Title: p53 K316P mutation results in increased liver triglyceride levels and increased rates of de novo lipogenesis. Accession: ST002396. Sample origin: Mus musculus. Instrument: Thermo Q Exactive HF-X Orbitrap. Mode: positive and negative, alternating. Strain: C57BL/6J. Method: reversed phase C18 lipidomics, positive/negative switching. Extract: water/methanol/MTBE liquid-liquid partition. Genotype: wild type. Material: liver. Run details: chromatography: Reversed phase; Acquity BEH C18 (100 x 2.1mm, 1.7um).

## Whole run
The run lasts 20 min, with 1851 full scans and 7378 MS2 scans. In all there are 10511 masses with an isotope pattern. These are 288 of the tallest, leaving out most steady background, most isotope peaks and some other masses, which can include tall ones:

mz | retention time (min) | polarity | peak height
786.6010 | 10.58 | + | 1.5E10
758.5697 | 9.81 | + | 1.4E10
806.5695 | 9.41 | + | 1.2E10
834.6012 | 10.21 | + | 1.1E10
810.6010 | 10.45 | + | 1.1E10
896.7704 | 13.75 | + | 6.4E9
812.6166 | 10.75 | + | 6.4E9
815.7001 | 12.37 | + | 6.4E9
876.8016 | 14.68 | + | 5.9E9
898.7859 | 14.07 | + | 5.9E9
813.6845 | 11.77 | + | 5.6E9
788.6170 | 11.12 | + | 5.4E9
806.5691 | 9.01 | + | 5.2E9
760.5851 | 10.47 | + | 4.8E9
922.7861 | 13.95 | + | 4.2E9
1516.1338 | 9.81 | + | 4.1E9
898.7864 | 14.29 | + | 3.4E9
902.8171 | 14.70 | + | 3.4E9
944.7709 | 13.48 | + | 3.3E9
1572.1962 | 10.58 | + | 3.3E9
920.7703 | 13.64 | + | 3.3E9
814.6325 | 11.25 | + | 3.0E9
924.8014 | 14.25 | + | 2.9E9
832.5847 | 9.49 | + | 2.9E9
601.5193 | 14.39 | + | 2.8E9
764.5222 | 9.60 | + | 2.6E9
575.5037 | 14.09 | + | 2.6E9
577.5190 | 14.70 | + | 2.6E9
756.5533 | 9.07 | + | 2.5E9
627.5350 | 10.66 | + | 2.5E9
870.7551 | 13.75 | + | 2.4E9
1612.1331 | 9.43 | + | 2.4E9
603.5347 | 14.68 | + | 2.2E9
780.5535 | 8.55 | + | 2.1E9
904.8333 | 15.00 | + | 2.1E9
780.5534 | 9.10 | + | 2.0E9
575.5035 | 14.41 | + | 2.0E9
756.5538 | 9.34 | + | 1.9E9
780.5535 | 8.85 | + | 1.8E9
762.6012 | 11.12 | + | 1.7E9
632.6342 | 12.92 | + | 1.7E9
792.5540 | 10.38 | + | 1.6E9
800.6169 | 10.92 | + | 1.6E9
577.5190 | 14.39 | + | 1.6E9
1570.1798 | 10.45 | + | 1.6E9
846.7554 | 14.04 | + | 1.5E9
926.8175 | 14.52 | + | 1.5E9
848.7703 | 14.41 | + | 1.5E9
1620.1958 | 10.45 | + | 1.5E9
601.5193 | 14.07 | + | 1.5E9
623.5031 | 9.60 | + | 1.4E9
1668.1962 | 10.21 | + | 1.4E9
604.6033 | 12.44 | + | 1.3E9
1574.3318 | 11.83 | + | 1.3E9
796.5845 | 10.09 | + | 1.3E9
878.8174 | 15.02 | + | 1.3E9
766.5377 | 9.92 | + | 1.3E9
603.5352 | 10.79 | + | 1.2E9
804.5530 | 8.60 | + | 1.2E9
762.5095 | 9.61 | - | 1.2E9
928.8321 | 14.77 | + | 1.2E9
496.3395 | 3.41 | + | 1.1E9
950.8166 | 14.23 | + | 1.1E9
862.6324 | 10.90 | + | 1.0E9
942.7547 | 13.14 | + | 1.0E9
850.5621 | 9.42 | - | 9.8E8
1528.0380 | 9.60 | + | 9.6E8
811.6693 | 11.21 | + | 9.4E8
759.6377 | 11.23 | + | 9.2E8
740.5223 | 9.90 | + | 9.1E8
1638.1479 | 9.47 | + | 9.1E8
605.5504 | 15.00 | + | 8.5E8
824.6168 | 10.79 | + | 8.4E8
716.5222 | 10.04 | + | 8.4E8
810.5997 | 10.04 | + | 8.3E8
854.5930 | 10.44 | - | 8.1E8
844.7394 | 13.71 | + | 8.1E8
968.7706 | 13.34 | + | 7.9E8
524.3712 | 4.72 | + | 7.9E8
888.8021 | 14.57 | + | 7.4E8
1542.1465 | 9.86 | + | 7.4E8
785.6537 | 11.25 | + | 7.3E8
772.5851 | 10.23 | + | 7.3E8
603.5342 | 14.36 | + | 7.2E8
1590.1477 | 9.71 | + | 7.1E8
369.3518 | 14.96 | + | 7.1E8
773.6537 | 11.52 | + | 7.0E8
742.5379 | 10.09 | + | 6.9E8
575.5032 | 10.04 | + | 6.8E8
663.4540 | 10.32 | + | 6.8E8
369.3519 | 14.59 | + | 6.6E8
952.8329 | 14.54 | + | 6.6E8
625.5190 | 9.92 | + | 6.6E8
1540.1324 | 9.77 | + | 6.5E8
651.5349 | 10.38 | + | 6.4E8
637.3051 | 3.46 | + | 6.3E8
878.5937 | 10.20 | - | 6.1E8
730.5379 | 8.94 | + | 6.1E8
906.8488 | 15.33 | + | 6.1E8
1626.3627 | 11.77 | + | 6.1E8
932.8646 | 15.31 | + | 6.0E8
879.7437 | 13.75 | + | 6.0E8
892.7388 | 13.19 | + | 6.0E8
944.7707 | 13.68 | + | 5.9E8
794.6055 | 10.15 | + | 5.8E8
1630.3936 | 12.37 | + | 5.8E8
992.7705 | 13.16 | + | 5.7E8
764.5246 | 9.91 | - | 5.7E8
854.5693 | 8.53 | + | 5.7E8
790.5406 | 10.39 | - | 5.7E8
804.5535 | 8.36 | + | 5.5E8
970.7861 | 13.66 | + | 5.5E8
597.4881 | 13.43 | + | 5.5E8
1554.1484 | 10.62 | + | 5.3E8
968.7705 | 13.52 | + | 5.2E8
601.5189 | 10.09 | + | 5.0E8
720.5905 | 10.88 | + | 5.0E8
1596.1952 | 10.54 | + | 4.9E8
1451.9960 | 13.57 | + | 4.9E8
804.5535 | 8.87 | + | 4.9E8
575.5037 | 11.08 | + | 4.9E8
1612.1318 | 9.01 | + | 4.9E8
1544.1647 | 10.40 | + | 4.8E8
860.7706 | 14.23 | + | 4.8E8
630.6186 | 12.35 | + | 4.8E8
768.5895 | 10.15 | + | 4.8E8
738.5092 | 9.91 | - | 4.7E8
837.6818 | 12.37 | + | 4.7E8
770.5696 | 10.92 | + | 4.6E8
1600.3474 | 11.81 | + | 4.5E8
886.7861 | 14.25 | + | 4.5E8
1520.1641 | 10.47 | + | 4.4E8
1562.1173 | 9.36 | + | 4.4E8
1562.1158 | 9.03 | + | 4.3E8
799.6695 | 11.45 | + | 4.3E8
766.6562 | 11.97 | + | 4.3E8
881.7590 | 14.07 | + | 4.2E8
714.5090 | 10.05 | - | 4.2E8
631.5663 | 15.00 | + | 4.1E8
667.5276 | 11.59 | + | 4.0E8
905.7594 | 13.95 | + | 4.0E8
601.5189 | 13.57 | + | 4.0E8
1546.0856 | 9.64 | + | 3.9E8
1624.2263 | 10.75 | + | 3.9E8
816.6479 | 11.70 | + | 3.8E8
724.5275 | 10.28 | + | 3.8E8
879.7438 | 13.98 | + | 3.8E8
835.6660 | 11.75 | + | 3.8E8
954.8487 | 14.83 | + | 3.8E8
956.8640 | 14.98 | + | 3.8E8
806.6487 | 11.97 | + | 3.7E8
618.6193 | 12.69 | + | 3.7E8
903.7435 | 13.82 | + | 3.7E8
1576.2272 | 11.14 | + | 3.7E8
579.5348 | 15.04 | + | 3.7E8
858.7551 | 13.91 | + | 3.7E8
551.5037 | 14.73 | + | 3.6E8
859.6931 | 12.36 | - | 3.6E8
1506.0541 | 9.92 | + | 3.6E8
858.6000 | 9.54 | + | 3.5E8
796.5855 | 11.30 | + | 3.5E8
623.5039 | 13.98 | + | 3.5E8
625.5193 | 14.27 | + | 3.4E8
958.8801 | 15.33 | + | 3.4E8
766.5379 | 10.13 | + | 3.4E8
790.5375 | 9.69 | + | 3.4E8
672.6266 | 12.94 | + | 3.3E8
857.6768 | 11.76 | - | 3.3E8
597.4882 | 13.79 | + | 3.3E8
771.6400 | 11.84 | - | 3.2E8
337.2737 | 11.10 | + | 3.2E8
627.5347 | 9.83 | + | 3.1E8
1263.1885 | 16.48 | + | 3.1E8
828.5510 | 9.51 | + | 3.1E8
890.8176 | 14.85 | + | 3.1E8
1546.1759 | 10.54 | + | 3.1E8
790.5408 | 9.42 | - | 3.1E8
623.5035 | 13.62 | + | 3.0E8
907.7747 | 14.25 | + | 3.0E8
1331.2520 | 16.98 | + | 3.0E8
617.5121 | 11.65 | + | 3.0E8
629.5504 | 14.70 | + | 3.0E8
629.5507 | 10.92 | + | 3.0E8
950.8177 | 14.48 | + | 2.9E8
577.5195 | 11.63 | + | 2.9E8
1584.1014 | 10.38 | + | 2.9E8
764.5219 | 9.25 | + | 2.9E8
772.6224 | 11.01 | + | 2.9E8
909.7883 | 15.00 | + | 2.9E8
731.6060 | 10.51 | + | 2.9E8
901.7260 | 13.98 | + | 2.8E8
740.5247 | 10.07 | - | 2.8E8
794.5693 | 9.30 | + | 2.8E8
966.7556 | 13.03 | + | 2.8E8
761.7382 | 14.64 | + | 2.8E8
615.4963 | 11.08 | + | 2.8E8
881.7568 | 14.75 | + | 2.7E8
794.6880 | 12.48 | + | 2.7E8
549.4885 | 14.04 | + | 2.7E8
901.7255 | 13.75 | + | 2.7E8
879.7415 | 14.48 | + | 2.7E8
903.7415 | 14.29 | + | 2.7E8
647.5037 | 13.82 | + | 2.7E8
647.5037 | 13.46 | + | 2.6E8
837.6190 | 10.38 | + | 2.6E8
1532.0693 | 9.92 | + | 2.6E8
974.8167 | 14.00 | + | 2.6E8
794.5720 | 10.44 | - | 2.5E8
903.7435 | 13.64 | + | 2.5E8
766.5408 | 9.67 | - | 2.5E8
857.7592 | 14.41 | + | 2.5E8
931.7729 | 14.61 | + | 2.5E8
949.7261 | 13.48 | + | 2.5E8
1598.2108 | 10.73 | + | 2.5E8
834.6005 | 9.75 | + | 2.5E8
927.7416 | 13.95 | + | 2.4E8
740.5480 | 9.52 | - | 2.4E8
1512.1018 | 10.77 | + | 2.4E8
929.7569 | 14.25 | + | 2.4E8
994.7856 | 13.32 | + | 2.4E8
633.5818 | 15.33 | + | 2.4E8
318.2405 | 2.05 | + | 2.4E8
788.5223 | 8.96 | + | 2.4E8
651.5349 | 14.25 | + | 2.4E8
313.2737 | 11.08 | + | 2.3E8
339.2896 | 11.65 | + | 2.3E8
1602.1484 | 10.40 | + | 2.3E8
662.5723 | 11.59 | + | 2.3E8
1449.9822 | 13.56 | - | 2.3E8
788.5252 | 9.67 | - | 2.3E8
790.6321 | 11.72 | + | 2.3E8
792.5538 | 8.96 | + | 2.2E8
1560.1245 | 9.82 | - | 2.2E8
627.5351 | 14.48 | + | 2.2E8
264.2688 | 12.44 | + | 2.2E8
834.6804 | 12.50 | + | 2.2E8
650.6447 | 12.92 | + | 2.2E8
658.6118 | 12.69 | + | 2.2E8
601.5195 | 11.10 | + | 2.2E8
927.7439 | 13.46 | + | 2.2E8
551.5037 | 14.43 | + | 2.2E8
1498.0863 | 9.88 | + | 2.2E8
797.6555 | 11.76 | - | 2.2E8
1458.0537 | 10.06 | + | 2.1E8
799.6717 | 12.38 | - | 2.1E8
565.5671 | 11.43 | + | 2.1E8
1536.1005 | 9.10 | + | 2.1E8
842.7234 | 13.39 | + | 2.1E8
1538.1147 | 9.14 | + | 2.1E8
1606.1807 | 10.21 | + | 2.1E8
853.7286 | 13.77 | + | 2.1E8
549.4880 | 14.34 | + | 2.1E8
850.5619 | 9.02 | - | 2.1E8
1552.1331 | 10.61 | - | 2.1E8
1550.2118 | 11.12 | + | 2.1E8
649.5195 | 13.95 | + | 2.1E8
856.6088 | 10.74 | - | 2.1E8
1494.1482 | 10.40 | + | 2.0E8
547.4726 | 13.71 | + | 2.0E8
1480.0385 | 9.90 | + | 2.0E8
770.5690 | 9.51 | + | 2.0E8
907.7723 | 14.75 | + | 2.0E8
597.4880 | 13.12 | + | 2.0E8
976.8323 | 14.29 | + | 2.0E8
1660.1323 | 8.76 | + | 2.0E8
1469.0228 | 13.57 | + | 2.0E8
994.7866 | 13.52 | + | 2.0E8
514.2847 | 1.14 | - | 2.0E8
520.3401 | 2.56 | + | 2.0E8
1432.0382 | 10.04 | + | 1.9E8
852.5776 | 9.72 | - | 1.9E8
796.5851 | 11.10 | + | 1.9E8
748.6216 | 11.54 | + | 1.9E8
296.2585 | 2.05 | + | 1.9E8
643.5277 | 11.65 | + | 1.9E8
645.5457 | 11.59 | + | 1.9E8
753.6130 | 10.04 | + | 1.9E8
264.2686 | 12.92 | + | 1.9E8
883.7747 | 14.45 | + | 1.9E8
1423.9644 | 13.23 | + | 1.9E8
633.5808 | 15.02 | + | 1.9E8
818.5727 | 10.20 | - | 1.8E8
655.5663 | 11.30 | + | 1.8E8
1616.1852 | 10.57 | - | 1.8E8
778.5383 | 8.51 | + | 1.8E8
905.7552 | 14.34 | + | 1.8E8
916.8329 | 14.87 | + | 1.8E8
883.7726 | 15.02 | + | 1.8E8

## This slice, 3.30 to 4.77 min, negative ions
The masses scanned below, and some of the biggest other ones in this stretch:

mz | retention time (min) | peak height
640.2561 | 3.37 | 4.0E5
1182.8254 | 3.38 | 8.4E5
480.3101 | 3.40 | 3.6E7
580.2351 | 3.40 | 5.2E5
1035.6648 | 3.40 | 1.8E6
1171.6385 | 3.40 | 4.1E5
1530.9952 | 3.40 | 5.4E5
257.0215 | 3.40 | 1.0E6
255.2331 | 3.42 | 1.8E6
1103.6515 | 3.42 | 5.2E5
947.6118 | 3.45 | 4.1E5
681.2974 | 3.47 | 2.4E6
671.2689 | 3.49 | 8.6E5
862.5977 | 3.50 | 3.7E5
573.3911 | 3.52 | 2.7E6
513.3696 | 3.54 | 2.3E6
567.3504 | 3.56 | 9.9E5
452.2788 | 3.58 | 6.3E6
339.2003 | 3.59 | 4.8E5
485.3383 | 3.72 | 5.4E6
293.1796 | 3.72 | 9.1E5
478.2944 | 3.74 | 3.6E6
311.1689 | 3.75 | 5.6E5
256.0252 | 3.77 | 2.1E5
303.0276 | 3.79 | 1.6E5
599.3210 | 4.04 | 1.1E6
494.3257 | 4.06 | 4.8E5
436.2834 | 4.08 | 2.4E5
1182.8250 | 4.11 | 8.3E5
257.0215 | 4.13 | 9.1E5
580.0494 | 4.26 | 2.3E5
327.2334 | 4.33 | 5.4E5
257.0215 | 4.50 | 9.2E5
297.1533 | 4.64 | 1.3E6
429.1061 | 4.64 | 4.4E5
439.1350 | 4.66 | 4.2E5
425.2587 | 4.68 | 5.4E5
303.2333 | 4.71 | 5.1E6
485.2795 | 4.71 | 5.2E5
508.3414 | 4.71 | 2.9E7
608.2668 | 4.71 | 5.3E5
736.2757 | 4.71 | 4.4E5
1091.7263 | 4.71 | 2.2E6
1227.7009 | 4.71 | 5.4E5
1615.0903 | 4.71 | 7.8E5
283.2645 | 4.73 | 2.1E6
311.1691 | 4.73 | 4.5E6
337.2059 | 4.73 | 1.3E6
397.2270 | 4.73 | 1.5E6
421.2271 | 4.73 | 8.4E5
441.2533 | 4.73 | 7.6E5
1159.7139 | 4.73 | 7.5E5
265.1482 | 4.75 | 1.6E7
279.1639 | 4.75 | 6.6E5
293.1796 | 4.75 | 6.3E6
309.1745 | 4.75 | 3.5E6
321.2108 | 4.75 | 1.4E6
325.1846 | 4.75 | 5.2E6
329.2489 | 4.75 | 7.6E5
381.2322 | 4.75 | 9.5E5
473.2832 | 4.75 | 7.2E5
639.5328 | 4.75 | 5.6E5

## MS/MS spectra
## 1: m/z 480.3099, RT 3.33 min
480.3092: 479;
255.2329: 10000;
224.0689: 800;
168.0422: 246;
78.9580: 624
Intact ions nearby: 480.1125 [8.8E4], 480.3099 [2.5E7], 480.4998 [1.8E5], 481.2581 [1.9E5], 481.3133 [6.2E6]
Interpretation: C23H47NO7P-; most likely C23H48NO7P as [M-H]-. No structure assigned. Likely class: Glycerophospholipids.
Peak assignments:
- 255.2329 = C16H31O2-
- 480.3092 = C23H47NO7P- precursor

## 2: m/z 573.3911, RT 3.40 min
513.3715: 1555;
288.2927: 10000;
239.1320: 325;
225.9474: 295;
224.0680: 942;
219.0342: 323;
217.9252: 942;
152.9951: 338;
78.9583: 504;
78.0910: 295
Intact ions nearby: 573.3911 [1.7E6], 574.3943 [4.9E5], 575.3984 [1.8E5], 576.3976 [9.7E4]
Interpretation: Precursor loses C2H4O2 to 513.3715. Formula candidates: C25H59N4O6P2- 0.50. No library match.

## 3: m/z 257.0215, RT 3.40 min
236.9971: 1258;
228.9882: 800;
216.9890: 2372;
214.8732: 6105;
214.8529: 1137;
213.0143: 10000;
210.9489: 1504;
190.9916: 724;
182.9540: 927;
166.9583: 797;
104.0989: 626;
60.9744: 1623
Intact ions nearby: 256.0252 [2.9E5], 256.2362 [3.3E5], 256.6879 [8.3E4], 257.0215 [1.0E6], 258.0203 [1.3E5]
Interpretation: Likely nickel adduct ion: NiC6H16N2O3Cl-. A better scan would help confirm this.

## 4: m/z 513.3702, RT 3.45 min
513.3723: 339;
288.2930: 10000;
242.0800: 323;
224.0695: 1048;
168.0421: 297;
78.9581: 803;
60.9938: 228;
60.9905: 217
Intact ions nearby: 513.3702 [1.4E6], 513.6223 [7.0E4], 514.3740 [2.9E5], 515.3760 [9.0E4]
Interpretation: Formula candidates: C23H53N4O6S- 0.28. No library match.

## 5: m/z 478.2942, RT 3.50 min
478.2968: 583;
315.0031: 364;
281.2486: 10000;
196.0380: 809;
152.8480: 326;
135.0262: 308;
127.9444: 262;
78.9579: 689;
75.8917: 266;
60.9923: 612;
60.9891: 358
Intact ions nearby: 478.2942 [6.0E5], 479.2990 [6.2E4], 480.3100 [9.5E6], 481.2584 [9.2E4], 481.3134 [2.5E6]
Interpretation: Fragments are those of a lysophosphatidylethanolamine. Mass fits LPE 18:1, C23H46NO7P, as [M-H]-. The chain is known only by its carbons and double bonds.
Peak assignments:
- 196.0380 = C5H11NO5P-
- 281.2486 = C18H33O2-
- 478.2968 = C23H45NO7P- precursor

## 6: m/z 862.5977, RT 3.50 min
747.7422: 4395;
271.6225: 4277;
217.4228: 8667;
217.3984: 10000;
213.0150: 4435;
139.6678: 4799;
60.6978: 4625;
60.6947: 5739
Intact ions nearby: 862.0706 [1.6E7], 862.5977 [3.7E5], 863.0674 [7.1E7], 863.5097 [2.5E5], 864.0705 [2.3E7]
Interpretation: Tentative composition C49H85NO9P-. A better scan would help confirm this. Some main peaks are unassigned, so the spectrum may be mixed. The spectrum may be mixed.

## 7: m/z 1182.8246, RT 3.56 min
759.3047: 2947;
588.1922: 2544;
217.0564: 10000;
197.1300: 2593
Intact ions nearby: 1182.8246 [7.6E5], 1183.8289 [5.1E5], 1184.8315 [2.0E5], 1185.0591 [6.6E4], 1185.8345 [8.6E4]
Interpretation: Tentative composition C62H108N11O11-. Another ion of the same compound would help confirm this.
Peak assignments:
- 197.1300 = C10H17N2O2-

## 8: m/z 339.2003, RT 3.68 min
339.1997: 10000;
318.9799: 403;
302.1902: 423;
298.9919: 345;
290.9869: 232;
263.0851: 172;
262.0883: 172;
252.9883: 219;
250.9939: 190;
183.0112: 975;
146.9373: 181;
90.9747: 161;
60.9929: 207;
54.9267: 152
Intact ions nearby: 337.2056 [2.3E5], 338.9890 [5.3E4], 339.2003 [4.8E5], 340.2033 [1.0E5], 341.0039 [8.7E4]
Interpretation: Tentative composition C19H31O3S-. A better scan would help confirm this.

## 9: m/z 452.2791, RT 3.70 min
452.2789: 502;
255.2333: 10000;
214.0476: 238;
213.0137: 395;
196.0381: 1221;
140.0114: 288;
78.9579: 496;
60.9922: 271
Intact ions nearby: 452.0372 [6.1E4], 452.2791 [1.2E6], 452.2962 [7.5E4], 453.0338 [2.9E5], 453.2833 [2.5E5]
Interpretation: Lipid: LPE 16:0 (C21H44NO7P, [M-H]-).
Peak assignments:
- 196.0381 = C5H11NO5P-
- 255.2333 = C16H31O2-
- 452.2789 = C21H43NO7P- precursor

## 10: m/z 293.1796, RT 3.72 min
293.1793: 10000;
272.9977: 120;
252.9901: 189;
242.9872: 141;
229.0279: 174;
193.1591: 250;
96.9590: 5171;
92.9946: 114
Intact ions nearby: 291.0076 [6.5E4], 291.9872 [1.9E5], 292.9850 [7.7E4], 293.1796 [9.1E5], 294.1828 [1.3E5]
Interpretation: C14H29O4S-; most likely C14H30O4S as [M-H]-. No structure assigned.

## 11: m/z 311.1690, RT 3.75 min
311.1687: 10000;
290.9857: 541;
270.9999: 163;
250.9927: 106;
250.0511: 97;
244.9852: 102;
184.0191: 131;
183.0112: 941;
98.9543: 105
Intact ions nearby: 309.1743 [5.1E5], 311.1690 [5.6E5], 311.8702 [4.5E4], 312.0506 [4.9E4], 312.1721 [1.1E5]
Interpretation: Composition C17H27O3S-; not identified further.

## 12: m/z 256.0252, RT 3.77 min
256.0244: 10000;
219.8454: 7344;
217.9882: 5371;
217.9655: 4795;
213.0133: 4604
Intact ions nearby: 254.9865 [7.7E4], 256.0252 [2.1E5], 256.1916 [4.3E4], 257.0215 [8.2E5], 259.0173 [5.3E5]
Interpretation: Likely inorganic or metal-containing ion.

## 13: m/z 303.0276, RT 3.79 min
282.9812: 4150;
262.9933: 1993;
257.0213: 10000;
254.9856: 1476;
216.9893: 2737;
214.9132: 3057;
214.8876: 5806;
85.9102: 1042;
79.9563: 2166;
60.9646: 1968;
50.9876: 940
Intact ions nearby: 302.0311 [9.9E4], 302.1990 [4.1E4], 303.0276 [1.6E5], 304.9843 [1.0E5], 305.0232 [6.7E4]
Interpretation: Likely inorganic or metal-containing ion.

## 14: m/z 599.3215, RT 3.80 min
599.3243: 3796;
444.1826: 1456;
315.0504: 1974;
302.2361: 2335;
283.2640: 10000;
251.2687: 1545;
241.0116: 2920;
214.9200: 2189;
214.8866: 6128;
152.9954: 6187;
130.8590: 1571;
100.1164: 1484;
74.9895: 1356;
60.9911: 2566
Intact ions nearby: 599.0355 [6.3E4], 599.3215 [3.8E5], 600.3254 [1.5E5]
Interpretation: Lipid: LPI 18:0 (C27H53O12P, [M-H]-).
Peak assignments:
- 152.9954 = C3H6O5P-
- 241.0116 = C6H10O8P-
- 283.2640 = C18H35O2-
- 315.0504 = C9H16O10P-
- 599.3243 = C27H52O12P- precursor

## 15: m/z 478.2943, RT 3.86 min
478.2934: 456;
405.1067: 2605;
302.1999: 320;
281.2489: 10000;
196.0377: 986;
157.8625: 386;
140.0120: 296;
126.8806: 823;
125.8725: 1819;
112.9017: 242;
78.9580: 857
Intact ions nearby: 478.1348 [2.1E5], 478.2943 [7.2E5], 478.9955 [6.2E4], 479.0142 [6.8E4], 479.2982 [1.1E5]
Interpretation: LPE 18:1, C23H46NO7P, [M-H]-; lysophosphatidylethanolamine by its class-specific fragments.
Peak assignments:
- 281.2489 = C18H33O2-
- 478.2934 = C23H45NO7P- precursor

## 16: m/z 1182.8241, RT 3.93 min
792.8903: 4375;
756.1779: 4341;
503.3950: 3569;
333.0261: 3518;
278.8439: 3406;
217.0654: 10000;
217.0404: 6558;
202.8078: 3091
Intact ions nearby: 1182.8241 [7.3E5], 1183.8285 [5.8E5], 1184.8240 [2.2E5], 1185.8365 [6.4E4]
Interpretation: Tentative composition C62H108N11O11-. Another ion of the same compound would help confirm this.
Peak assignments:
- 333.0261 = C15H9O9-

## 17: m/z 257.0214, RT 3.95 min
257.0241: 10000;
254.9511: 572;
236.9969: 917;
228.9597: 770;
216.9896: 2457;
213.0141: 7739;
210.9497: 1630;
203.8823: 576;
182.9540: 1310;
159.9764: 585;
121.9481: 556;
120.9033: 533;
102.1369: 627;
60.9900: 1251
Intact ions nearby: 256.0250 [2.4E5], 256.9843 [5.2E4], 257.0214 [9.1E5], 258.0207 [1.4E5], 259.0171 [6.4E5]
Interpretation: Likely nickel adduct ion: NiC6H16N2O3Cl-.

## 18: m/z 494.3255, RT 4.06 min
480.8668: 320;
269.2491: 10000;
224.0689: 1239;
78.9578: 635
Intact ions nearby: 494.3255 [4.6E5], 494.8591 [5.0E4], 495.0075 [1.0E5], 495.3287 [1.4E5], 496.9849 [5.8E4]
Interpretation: C24H49NO7P-; most likely C24H50NO7P as [M-H]-. No structure assigned. Likely class: Glycerophospholipids.
Peak assignments:
- 269.2491 = C17H33O2-

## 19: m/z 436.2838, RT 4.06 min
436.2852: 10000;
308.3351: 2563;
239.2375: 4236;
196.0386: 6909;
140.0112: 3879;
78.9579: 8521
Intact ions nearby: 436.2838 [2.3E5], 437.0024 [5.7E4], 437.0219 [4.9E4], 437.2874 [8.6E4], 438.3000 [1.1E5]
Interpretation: Tentative composition C21H43NO6P-. A better scan would help confirm this.

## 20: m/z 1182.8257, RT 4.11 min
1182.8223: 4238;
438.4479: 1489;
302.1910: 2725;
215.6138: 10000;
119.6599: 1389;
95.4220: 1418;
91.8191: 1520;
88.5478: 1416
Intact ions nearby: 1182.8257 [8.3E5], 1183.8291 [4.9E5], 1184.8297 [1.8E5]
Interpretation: Tentative composition C62H108N11O11-. Another ion of the same compound would help confirm this. Some main peaks are unassigned, so the spectrum may be mixed.

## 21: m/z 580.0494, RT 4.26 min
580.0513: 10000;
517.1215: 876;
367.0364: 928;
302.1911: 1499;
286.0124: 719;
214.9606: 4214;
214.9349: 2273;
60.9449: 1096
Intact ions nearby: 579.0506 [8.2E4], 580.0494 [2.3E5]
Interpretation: Likely inorganic or metal-containing ion.

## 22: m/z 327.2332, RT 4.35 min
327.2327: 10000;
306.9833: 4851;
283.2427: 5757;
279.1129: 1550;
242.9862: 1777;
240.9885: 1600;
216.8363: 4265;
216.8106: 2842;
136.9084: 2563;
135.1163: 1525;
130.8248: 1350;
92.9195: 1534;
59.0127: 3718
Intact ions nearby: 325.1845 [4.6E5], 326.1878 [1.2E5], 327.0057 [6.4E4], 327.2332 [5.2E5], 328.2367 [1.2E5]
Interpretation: Tentative composition C22H31O2-.

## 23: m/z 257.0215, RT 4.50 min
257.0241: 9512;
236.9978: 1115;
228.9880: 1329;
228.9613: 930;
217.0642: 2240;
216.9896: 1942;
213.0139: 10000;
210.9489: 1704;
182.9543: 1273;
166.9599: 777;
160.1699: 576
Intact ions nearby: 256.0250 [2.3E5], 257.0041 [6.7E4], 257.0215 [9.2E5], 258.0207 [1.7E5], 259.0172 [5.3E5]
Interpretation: Likely nickel adduct ion: NiC6H16N2O3Cl-. A better scan would help confirm this.

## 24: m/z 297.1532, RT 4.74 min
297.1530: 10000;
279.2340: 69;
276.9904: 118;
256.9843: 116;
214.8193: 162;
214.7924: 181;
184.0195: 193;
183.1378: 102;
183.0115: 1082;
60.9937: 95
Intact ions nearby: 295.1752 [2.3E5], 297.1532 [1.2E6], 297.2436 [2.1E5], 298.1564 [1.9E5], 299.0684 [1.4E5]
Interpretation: Tentative composition C16H25O3S-. A better scan would help confirm this.

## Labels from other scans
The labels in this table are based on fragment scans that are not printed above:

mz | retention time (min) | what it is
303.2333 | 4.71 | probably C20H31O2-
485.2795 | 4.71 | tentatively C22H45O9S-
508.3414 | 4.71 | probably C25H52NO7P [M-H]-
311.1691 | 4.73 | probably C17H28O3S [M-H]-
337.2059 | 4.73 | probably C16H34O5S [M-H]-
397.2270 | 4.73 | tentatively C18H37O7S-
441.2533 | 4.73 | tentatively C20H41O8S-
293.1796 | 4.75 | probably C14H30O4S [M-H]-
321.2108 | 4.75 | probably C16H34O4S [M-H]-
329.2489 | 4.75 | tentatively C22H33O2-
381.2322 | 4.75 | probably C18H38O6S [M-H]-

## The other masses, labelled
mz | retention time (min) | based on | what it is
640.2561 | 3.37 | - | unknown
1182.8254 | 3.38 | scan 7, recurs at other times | tentatively C62H108N11O11- (perhaps background, or a peak's tail)
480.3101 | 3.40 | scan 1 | probably C23H48NO7P [M-H]-
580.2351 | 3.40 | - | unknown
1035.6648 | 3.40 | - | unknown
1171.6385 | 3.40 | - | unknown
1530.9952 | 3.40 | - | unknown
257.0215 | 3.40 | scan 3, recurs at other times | probably a nickel adduct ion (perhaps background, or a peak's tail)
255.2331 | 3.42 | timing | probably an in-source fragment of the molecule that gives 480.3101 (C23H48NO7P)
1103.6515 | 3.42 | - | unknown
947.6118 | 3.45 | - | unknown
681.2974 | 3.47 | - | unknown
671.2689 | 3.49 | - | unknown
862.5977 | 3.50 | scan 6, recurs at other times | tentatively C49H85NO9P- (the spectrum may be mixed) (perhaps background, or a peak's tail)
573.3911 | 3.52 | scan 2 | unknown
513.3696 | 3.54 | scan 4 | unknown
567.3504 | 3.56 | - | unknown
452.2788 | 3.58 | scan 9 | LPE 16:0, C21H44NO7P [M-H]-
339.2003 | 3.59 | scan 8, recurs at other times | tentatively C19H31O3S- (perhaps background, or a peak's tail)
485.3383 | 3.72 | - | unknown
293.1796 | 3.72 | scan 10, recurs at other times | probably C14H30O4S [M-H]- (perhaps background, or a peak's tail)
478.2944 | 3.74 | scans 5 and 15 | LPE 18:1, C23H46NO7P [M-H]-
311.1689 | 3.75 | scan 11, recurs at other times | probably C17H27O3S- (perhaps background, or a peak's tail)
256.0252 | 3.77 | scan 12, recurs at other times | probably an inorganic or metal-containing ion (perhaps background, or a peak's tail)
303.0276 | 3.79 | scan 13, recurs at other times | probably an inorganic or metal-containing ion (perhaps background, or a peak's tail)
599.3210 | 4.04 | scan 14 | LPI 18:0, C27H53O12P [M-H]-
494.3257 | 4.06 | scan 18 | probably C24H50NO7P [M-H]-
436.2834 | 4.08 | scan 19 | tentatively C21H43NO6P-
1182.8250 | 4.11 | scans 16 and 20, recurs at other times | tentatively C62H108N11O11- (perhaps background, or a peak's tail)
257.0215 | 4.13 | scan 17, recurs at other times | probably a nickel adduct ion (perhaps background, or a peak's tail)
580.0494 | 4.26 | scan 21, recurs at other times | probably an inorganic or metal-containing ion (perhaps background, or a peak's tail)
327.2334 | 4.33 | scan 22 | tentatively C22H31O2-
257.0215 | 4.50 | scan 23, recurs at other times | probably a nickel adduct ion (perhaps background, or a peak's tail)
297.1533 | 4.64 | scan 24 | tentatively C16H25O3S-
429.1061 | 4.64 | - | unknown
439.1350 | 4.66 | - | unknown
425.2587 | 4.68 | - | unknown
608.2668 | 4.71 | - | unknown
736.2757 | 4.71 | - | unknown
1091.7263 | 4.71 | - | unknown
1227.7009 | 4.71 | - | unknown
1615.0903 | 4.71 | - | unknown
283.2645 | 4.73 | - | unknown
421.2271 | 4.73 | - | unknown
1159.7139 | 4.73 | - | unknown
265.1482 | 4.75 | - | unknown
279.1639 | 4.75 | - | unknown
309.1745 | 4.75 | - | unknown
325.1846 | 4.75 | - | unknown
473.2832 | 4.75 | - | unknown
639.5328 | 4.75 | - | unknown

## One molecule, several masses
- At 3.40 min, 2 masses probably come from one molecule, C23H48NO7P: 480.3101 [M-H]- and 255.2331 fragment.